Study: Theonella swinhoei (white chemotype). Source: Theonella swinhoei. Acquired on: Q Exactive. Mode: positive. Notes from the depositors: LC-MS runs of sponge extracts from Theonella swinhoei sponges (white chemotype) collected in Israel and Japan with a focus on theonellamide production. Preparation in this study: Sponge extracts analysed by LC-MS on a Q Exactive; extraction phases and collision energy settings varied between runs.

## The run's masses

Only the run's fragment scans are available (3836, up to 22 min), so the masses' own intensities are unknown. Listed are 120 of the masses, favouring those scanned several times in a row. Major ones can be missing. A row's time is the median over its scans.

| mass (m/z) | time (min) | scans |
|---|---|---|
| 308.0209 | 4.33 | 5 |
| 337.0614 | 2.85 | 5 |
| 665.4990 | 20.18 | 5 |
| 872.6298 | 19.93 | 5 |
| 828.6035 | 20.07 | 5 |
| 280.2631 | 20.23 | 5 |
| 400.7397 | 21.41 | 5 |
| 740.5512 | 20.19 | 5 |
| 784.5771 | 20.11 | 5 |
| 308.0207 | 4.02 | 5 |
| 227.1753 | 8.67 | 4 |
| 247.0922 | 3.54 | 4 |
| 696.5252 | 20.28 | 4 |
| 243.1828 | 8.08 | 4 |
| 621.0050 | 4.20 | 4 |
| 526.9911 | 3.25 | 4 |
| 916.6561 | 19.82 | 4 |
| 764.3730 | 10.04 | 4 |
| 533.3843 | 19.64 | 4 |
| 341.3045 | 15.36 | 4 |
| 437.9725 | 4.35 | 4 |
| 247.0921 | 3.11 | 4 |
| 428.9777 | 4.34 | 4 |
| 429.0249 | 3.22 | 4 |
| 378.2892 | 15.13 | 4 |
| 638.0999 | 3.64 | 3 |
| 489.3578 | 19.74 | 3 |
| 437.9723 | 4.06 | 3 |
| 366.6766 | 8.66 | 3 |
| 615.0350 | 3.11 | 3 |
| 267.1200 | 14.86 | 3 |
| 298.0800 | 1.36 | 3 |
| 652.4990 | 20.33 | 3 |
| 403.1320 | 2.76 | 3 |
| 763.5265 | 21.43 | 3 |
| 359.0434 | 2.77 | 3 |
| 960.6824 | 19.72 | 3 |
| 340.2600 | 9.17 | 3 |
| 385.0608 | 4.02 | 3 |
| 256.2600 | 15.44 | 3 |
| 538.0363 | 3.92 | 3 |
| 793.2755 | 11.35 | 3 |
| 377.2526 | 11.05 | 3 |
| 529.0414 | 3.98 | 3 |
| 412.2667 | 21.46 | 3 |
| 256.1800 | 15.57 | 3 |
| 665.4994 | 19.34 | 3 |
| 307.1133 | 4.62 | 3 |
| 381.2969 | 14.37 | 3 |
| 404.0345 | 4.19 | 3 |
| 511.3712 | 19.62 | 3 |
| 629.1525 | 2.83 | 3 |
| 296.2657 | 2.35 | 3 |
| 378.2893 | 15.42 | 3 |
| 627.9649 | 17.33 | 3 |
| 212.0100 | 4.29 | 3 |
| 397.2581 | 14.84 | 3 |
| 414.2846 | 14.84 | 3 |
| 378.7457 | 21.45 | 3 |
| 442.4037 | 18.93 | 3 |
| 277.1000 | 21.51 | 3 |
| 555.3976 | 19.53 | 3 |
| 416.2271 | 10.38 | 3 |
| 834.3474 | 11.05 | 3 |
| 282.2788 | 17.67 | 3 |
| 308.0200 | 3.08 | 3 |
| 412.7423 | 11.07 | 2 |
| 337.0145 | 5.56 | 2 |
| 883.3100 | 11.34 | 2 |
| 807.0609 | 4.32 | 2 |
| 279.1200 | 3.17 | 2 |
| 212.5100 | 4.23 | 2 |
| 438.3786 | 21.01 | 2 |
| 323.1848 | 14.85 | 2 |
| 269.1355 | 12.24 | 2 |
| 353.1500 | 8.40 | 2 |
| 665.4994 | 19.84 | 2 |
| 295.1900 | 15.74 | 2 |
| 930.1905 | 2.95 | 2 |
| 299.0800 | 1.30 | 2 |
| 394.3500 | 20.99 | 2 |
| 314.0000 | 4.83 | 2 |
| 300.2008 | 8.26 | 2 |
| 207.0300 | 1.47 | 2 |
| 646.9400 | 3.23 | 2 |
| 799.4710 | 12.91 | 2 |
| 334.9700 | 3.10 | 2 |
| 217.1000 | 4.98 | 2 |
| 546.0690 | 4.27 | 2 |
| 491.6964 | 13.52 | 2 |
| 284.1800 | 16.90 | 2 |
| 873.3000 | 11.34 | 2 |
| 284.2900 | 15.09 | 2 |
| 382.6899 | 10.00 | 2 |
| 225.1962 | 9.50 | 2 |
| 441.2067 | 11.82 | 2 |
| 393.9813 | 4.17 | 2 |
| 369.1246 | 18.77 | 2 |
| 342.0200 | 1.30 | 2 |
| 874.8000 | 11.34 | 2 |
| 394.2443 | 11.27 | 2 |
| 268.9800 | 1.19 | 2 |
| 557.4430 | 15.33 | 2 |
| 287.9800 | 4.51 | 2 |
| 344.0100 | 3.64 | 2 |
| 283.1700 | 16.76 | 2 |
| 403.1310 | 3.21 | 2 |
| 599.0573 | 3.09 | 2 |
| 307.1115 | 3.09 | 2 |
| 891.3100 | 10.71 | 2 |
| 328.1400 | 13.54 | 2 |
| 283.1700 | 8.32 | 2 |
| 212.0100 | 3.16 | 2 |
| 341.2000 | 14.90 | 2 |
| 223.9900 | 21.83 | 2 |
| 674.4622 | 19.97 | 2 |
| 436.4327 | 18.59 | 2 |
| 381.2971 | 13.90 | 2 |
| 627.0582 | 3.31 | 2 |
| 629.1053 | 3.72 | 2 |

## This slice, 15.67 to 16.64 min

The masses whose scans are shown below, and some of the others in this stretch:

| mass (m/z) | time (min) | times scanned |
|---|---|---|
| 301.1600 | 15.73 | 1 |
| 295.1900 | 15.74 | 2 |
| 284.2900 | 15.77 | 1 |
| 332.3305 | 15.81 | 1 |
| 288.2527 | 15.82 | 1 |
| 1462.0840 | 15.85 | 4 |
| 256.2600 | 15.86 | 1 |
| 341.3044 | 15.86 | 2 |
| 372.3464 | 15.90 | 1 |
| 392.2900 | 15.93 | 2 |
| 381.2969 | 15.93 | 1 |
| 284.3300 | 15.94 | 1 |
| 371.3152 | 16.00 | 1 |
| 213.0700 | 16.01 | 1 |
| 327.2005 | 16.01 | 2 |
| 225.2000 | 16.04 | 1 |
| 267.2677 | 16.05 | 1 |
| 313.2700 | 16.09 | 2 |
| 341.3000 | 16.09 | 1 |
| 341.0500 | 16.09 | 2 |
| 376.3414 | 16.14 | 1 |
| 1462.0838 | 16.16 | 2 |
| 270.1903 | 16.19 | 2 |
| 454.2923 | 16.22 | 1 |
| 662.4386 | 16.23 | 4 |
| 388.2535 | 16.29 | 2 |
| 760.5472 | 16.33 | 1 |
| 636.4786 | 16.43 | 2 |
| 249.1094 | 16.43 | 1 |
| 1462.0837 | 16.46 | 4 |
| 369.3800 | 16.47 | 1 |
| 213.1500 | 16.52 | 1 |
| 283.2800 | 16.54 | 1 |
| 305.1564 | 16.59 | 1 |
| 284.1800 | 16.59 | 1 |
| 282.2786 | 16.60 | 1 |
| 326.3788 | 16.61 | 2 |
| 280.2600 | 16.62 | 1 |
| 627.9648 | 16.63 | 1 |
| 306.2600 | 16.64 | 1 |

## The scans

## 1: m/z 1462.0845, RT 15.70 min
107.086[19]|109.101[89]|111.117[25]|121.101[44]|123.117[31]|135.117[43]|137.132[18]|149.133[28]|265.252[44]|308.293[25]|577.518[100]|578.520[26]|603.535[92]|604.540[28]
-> Small ions: 149.133 C11H17+, 123.117 C9H15+, 121.101 C9H13+, 111.117 C8H15+, 109.101 C8H13+, 107.086 C8H11+.

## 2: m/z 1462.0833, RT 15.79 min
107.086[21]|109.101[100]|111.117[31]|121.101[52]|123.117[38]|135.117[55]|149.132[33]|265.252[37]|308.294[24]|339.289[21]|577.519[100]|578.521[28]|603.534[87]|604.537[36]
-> Small ions: 149.132 C11H17+, 135.117 C10H15+, 123.117 C9H15+, 121.101 C9H13+, 111.117 C8H15+, 109.101 C8H13+, 107.086 C8H11+.

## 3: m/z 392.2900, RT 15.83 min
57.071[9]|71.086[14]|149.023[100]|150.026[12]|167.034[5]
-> Small ions: 71.086 C5H11+, 57.071 C4H9+.

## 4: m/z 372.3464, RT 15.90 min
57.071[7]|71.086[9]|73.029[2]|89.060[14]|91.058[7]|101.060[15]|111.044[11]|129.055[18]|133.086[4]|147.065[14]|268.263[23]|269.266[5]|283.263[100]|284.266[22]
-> Small ions: 129.055 C6H9O3+, 111.044 C6H7O2+, 101.060 C5H9O2+, 89.060 C4H9O2+, 71.086 C5H11+, 57.071 C4H9+.

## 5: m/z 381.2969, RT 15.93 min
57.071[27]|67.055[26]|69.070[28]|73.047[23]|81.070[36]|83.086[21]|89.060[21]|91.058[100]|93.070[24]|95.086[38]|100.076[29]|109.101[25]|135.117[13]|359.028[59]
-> The ion is C21H42NaO4+. Estimated probability 0.97. Class: Glycerolipids. This ion alone may not settle the call.
Peak assignments:
  m/z 57.071 C4H9+
  m/z 67.055 C5H7+
  m/z 69.070 C5H9+
  m/z 81.070 C6H9+
  m/z 83.086 C6H11+
  m/z 93.070 C7H9+
  m/z 95.086 C7H11+
  m/z 109.101 C8H13+
  m/z 135.117 C10H15+

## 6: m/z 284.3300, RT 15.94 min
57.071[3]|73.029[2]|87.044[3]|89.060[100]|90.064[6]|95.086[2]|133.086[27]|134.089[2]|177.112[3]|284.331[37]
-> Unassigned.

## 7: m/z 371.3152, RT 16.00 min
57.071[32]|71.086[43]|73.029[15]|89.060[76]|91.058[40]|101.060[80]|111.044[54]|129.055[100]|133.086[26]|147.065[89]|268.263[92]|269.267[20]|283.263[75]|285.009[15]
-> Likely Di(2-ethylhexyl) adipate, CCCCC(CC)COC(=O)CCCCC(=O)OCC(CC)CCCC (C22H42O4, [M+H]+). Estimated probability 0.79. Class: Fatty Acyls.
Structure candidates for C22H42O4 [M+H]+, most likely first:
  79% Di(2-ethylhexyl) adipate, CCCCC(CC)COC(=O)CCCCC(=O)OCC(CC)CCCC
  5% Dioctyl adipate, CCCCCCCCOC(=O)CCCCC(=O)OCCCCCCCC
  16% other
Peak assignments:
  m/z 57.071 C4H9+ from *CCCC
  m/z 71.086 C5H11+
  m/z 73.029 C3H5O2+
  m/z 101.060 C5H9O2+
  m/z 111.044 C6H7O2+
  m/z 129.055 C6H9O3+
  m/z 147.065 C6H11O4+

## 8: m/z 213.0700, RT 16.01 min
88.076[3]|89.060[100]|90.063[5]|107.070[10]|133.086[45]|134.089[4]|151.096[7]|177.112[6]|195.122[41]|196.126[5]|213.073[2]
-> No confident match or formula.

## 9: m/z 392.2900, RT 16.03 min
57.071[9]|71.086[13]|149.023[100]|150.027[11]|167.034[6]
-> Small ions: 71.086 C5H11+, 57.071 C4H9+.

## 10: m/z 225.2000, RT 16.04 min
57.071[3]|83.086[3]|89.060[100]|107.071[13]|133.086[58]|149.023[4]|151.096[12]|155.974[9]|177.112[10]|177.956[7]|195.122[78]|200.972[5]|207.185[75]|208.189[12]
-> No confident match or formula.

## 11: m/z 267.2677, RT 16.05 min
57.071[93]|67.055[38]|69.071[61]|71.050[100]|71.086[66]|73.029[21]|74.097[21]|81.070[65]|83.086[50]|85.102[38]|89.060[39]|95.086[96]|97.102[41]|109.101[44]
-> Ion C18H35O+, likely [M+H]+ of C18H34O; structure open. Estimated probability 0.81.
Peak assignments:
  m/z 57.071 C4H9+
  m/z 67.055 C5H7+
  m/z 69.071 C5H9+ loss of C13H26O
  m/z 71.050 C4H7O+ loss of C14H28
  m/z 71.086 C5H11+ loss of C13H24O
  m/z 81.070 C6H9+ loss of C12H26O
  m/z 83.086 C6H11+ loss of C12H24O
  m/z 85.102 C6H13+ loss of C12H22O
  m/z 95.086 C7H11+ loss of C11H24O
  m/z 97.102 C7H13+ loss of C11H22O
  m/z 109.101 C8H13+ loss of C10H22O

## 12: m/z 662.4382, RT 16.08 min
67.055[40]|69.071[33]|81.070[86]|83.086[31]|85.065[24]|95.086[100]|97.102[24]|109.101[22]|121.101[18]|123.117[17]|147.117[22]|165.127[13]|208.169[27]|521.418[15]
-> Tentative composition C34H65NO9P+. Estimated probability 0.71.
Peak assignments:
  m/z 67.055 C5H7+
  m/z 69.071 C5H9+
  m/z 81.070 C6H9+
  m/z 83.086 C6H11+
  m/z 85.065 C5H9O+
  m/z 95.086 C7H11+
  m/z 97.102 C7H13+
  m/z 109.101 C8H13+
  m/z 121.101 C9H13+
  m/z 123.117 C9H15+
  m/z 147.117 C11H15+
  m/z 165.127 C11H17O+

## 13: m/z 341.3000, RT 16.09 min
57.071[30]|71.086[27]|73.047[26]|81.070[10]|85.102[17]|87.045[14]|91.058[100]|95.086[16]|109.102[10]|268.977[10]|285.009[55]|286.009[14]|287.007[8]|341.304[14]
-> Small ions: 109.102 C8H13+, 95.086 C7H11+, 87.045 C4H7O2+, 85.102 C6H13+, 81.070 C6H9+, 71.086 C5H11+.

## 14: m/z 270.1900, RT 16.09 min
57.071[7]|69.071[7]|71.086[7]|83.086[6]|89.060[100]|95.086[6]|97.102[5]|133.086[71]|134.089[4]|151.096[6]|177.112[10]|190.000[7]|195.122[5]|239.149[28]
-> [M+NH4]+ of C11H24O6; a weak lead is 2,5,8,11,14-Pentaoxahexadecan-16-ol, COCCOCCOCCOCCOCCO or something close to it. Estimated probability 0.61. Class: Organooxygen compounds.
Structure candidates for C11H24O6 [M+NH4]+, most likely first:
  41% 2,5,8,11,14-Pentaoxahexadecan-16-ol, COCCOCCOCCOCCOCCO
  59% other
Peak assignments:
  m/z 57.071 C4H9+
  m/z 69.071 C5H9+
  m/z 71.086 C5H11+
  m/z 83.086 C6H11+
  m/z 89.060 C4H9O2+
  m/z 95.086 C7H11+
  m/z 97.102 C7H13+
  m/z 133.086 C6H13O3+
  m/z 151.096 C6H15O4+ loss of C5H13NO2
  m/z 177.112 C8H17O4+
  m/z 195.122 C8H19O5+ loss of C3H9NO

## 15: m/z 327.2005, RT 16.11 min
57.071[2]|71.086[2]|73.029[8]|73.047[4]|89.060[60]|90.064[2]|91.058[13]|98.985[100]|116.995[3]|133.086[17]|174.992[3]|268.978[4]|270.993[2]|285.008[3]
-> The ion is C14H31O8+. Much of the strong signal is not assigned to this ion.

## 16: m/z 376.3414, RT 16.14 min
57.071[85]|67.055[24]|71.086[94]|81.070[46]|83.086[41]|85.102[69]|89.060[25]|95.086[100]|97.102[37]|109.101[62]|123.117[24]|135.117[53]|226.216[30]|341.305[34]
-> Probably MG 18:0, C21H42O4, as [M+NH4]+. Estimated probability 0.84.
Peak assignments:
  m/z 57.071 C4H9+
  m/z 67.055 C5H7+
  m/z 71.086 C5H11+
  m/z 81.070 C6H9+
  m/z 83.086 C6H11+
  m/z 85.102 C6H13+
  m/z 95.086 C7H11+
  m/z 97.102 C7H13+
  m/z 109.101 C8H13+
  m/z 123.117 C9H15+
  m/z 135.117 C10H15+

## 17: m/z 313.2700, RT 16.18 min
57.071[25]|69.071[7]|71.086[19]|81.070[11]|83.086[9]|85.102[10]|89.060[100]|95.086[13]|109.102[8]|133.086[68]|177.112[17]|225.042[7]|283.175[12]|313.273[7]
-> Small ions: 109.102 C8H13+, 95.086 C7H11+, 89.060 C4H9O2+, 85.102 C6H13+, 83.086 C6H11+, 81.070 C6H9+, 71.086 C5H11+, 69.071 C5H9+. Often a marker: 89.060 (polyethylene glycol unit); isomers are possible.

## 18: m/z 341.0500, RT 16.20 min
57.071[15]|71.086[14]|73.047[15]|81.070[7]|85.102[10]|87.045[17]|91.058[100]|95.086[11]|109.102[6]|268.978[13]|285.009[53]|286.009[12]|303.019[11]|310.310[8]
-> Small ions: 109.102 C8H13+, 95.086 C7H11+, 87.045 C4H7O2+, 85.102 C6H13+, 81.070 C6H9+, 71.086 C5H11+.

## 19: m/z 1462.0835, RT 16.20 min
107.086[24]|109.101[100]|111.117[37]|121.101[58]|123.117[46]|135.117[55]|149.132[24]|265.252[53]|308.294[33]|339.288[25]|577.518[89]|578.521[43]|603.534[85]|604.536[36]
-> Tentatively the lipid PC 31:0 (C39H78NO8P, [2M+Na]+). This ion alone may not settle the call. Estimated probability 0.66.
Peak assignments:
  m/z 107.086 C8H11+
  m/z 109.101 C8H13+
  m/z 111.117 C8H15+
  m/z 121.101 C9H13+
  m/z 123.117 C9H15+
  m/z 135.117 C10H15+
  m/z 149.132 C11H17+
  m/z 265.252 C16H34NaO+
  m/z 308.294 C18H39NNaO+
  m/z 339.288 C19H40NaO3+

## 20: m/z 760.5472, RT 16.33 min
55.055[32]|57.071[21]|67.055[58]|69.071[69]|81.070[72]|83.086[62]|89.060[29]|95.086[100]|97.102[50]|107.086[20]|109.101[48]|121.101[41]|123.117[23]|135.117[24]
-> Tentative composition C41H79NO9P+. Estimated probability 0.79.
Peak assignments:
  m/z 55.055 C4H7+
  m/z 57.071 C4H9+
  m/z 67.055 C5H7+
  m/z 69.071 C5H9+
  m/z 81.070 C6H9+
  m/z 83.086 C6H11+
  m/z 95.086 C7H11+
  m/z 97.102 C7H13+
  m/z 107.086 C8H11+
  m/z 109.101 C8H13+
  m/z 121.101 C9H13+
  m/z 123.117 C9H15+
  m/z 135.117 C10H15+

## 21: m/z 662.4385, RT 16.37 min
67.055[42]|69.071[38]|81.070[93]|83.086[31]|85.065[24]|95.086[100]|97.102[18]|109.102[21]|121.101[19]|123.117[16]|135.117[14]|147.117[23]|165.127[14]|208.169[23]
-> Ion C34H65NO9P+, likely [M+H]+ of C34H64NO9P; structure open. Estimated probability 0.71.
Peak assignments:
  m/z 67.055 C5H7+
  m/z 69.071 C5H9+
  m/z 81.070 C6H9+
  m/z 83.086 C6H11+
  m/z 85.065 C5H9O+
  m/z 95.086 C7H11+
  m/z 97.102 C7H13+
  m/z 109.102 C8H13+
  m/z 121.101 C9H13+
  m/z 123.117 C9H15+
  m/z 135.117 C10H15+
  m/z 147.117 C11H15+
  m/z 165.127 C11H17O+
  m/z 208.169 C13H22NO+

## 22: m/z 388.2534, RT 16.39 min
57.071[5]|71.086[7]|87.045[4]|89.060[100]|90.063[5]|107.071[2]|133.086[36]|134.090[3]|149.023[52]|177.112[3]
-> Likely Octaethylene glycol, OCCOCCOCCOCCOCCOCCOCCOCCO or a close isomer (C16H34O9, [M+NH4]+). Estimated probability 0.89.
Structure candidates for C16H34O9 [M+NH4]+, most likely first:
  34% Octaethylene glycol, OCCOCCOCCOCCOCCOCCOCCOCCO
  66% other
Peak assignments:
  m/z 57.071 C4H9+
  m/z 71.086 C5H11+
  m/z 89.060 C4H9O2+
  m/z 133.086 C6H13O3+
  m/z 149.023 C8H5O3+

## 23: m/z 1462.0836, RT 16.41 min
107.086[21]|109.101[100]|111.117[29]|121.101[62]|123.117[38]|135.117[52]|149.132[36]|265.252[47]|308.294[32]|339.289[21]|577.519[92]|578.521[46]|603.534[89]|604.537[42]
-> Tentatively the lipid PC 31:0 (C39H78NO8P, [2M+Na]+). This ion alone may not settle the call. Estimated probability 0.64.
Peak assignments:
  m/z 107.086 C8H11+
  m/z 109.101 C8H13+
  m/z 111.117 C8H15+
  m/z 121.101 C9H13+
  m/z 123.117 C9H15+
  m/z 135.117 C10H15+
  m/z 149.132 C11H17+
  m/z 265.252 C16H34NaO+
  m/z 308.294 C18H39NNaO+
  m/z 339.289 C19H40NaO3+

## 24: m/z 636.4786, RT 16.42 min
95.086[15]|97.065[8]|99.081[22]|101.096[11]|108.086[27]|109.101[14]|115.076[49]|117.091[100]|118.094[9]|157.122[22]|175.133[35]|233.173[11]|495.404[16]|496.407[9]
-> Small ions: 117.091 C6H13O2+, 115.076 C6H11O2+, 109.101 C8H13+, 101.096 C6H13O+, 99.081 C6H11O+, 97.065 C6H9O+, 95.086 C7H11+.

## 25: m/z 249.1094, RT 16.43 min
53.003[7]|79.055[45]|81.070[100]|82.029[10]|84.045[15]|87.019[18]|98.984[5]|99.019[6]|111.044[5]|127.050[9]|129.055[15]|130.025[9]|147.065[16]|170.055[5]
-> Tentative composition C12H18NaO4+. Estimated probability 0.69.
Structure candidates for C12H18O4 [M+Na]+, most likely first:
  5% 2,9-dioxabicyclo[8.2.2]tetradecane-3,8-dione, O=C1CCCCC(=O)OC2CCC(CC2)O1
  5% 6-hex-5-ynoxy-6-oxohexanoic acid, C#CCCCCOC(=O)CCCCC(=O)O
  90% other
Peak assignments:
  m/z 53.003 C3HO+ loss of C9H17NaO3
  m/z 79.055 C6H7+ loss of C6H11NaO4
  m/z 81.070 C6H9+ loss of C6H9NaO4
  m/z 111.044 C6H7O2+ loss of C6H11NaO2
  m/z 129.055 C6H9O3+ loss of C6H9NaO
  m/z 147.065 C6H11O4+ loss of C6H7Na

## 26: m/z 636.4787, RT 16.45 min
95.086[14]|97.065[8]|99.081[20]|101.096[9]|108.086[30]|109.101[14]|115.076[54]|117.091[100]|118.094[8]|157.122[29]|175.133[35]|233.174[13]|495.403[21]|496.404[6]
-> Small ions: 117.091 C6H13O2+, 115.076 C6H11O2+, 109.101 C8H13+, 101.096 C6H13O+, 99.081 C6H11O+, 97.065 C6H9O+, 95.086 C7H11+.

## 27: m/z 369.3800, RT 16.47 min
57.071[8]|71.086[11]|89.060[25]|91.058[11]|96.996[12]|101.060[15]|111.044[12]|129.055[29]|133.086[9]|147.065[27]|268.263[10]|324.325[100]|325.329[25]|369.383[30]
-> Small ions: 129.055 C6H9O3+, 111.044 C6H7O2+, 101.060 C5H9O2+, 89.060 C4H9O2+, 71.086 C5H11+, 57.071 C4H9+. Often a marker: 89.060 (polyethylene glycol unit); isomers are possible.

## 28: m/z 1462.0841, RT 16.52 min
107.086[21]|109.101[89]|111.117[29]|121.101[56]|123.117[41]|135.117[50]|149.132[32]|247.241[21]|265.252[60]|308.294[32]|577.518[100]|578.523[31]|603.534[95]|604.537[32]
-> Tentative composition C78H156N2NaO16P2+. This ion alone may not settle the call. Estimated probability 0.71.
Peak assignments:
  m/z 107.086 C8H11+
  m/z 109.101 C8H13+
  m/z 111.117 C8H15+
  m/z 121.101 C9H13+
  m/z 123.117 C9H15+
  m/z 135.117 C10H15+
  m/z 149.132 C11H17+
  m/z 265.252 C16H34NaO+
  m/z 308.294 C18H39NNaO+

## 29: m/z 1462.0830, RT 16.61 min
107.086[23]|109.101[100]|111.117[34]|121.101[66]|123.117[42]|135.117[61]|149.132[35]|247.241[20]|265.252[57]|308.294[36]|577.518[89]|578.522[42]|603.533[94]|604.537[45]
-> Tentatively the lipid PC 31:0 (C39H78NO8P, [2M+Na]+). This ion alone may not settle the call. Estimated probability 0.66.
Peak assignments:
  m/z 107.086 C8H11+
  m/z 109.101 C8H13+
  m/z 111.117 C8H15+
  m/z 121.101 C9H13+
  m/z 123.117 C9H15+
  m/z 135.117 C10H15+
  m/z 149.132 C11H17+
  m/z 265.252 C16H34NaO+
  m/z 308.294 C18H39NNaO+

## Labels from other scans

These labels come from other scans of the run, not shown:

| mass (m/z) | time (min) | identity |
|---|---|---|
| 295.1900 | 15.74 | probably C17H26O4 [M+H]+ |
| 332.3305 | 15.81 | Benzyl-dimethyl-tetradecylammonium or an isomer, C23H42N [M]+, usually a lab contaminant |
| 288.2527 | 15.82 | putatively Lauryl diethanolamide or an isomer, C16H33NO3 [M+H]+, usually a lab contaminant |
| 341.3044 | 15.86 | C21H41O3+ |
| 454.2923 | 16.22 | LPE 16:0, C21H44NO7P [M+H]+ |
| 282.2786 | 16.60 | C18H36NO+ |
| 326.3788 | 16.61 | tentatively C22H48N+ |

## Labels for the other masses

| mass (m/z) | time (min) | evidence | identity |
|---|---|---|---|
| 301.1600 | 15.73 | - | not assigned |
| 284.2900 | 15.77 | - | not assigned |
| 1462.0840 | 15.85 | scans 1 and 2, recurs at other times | not assigned (perhaps background, or a peak's tail) |
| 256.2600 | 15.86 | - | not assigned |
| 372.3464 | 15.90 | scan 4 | not assigned |
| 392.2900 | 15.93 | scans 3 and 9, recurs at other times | not assigned (perhaps background, or a peak's tail) |
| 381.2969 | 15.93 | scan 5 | probably C21H42NaO4+ |
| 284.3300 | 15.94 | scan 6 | not assigned |
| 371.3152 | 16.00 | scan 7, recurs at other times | likely Di(2-ethylhexyl) adipate, C22H42O4 [M+H]+, usually a lab contaminant (perhaps background, or a peak's tail) |
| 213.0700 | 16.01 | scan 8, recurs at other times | not assigned (perhaps background, or a peak's tail) |
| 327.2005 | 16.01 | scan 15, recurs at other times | probably C14H31O8+ (the spectrum may be mixed) (perhaps background, or a peak's tail) |
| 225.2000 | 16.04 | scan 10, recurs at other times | not assigned (perhaps background, or a peak's tail) |
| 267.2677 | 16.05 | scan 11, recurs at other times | probably C18H34O [M+H]+ (perhaps background, or a peak's tail) |
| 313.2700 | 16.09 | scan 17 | not assigned |
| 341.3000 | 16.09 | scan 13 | not assigned |
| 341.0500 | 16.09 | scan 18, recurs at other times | not assigned (perhaps background, or a peak's tail) |
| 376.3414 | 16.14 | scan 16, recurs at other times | likely MG 18:0, C21H42O4 [M+NH4]+ (perhaps background, or a peak's tail) |
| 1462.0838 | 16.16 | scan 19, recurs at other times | tentatively PC 31:0, C39H78NO8P [2M+Na]+ (perhaps background, or a peak's tail) |
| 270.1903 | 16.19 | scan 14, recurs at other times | tentatively 2,5,8,11,14-Pentaoxahexadecan-16-ol or an isomer, C11H24O6 [M+NH4]+, usually a lab contaminant (perhaps background, or a peak's tail) |
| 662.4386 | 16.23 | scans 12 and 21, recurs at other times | probably C34H64NO9P [M+H]+ (perhaps background, or a peak's tail) |
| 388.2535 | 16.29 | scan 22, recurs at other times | likely Octaethylene glycol or an isomer, C16H34O9 [M+NH4]+, usually a lab contaminant (perhaps background, or a peak's tail) |
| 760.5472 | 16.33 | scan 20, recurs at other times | tentatively C41H79NO9P+ (perhaps background, or a peak's tail) |
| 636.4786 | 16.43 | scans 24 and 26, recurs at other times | not assigned (perhaps background, or a peak's tail) |
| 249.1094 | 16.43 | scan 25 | tentatively C12H18NaO4+ |
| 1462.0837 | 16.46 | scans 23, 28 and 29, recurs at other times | tentatively PC 31:0, C39H78NO8P [2M+Na]+ (perhaps background, or a peak's tail) |
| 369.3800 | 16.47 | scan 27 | not assigned |
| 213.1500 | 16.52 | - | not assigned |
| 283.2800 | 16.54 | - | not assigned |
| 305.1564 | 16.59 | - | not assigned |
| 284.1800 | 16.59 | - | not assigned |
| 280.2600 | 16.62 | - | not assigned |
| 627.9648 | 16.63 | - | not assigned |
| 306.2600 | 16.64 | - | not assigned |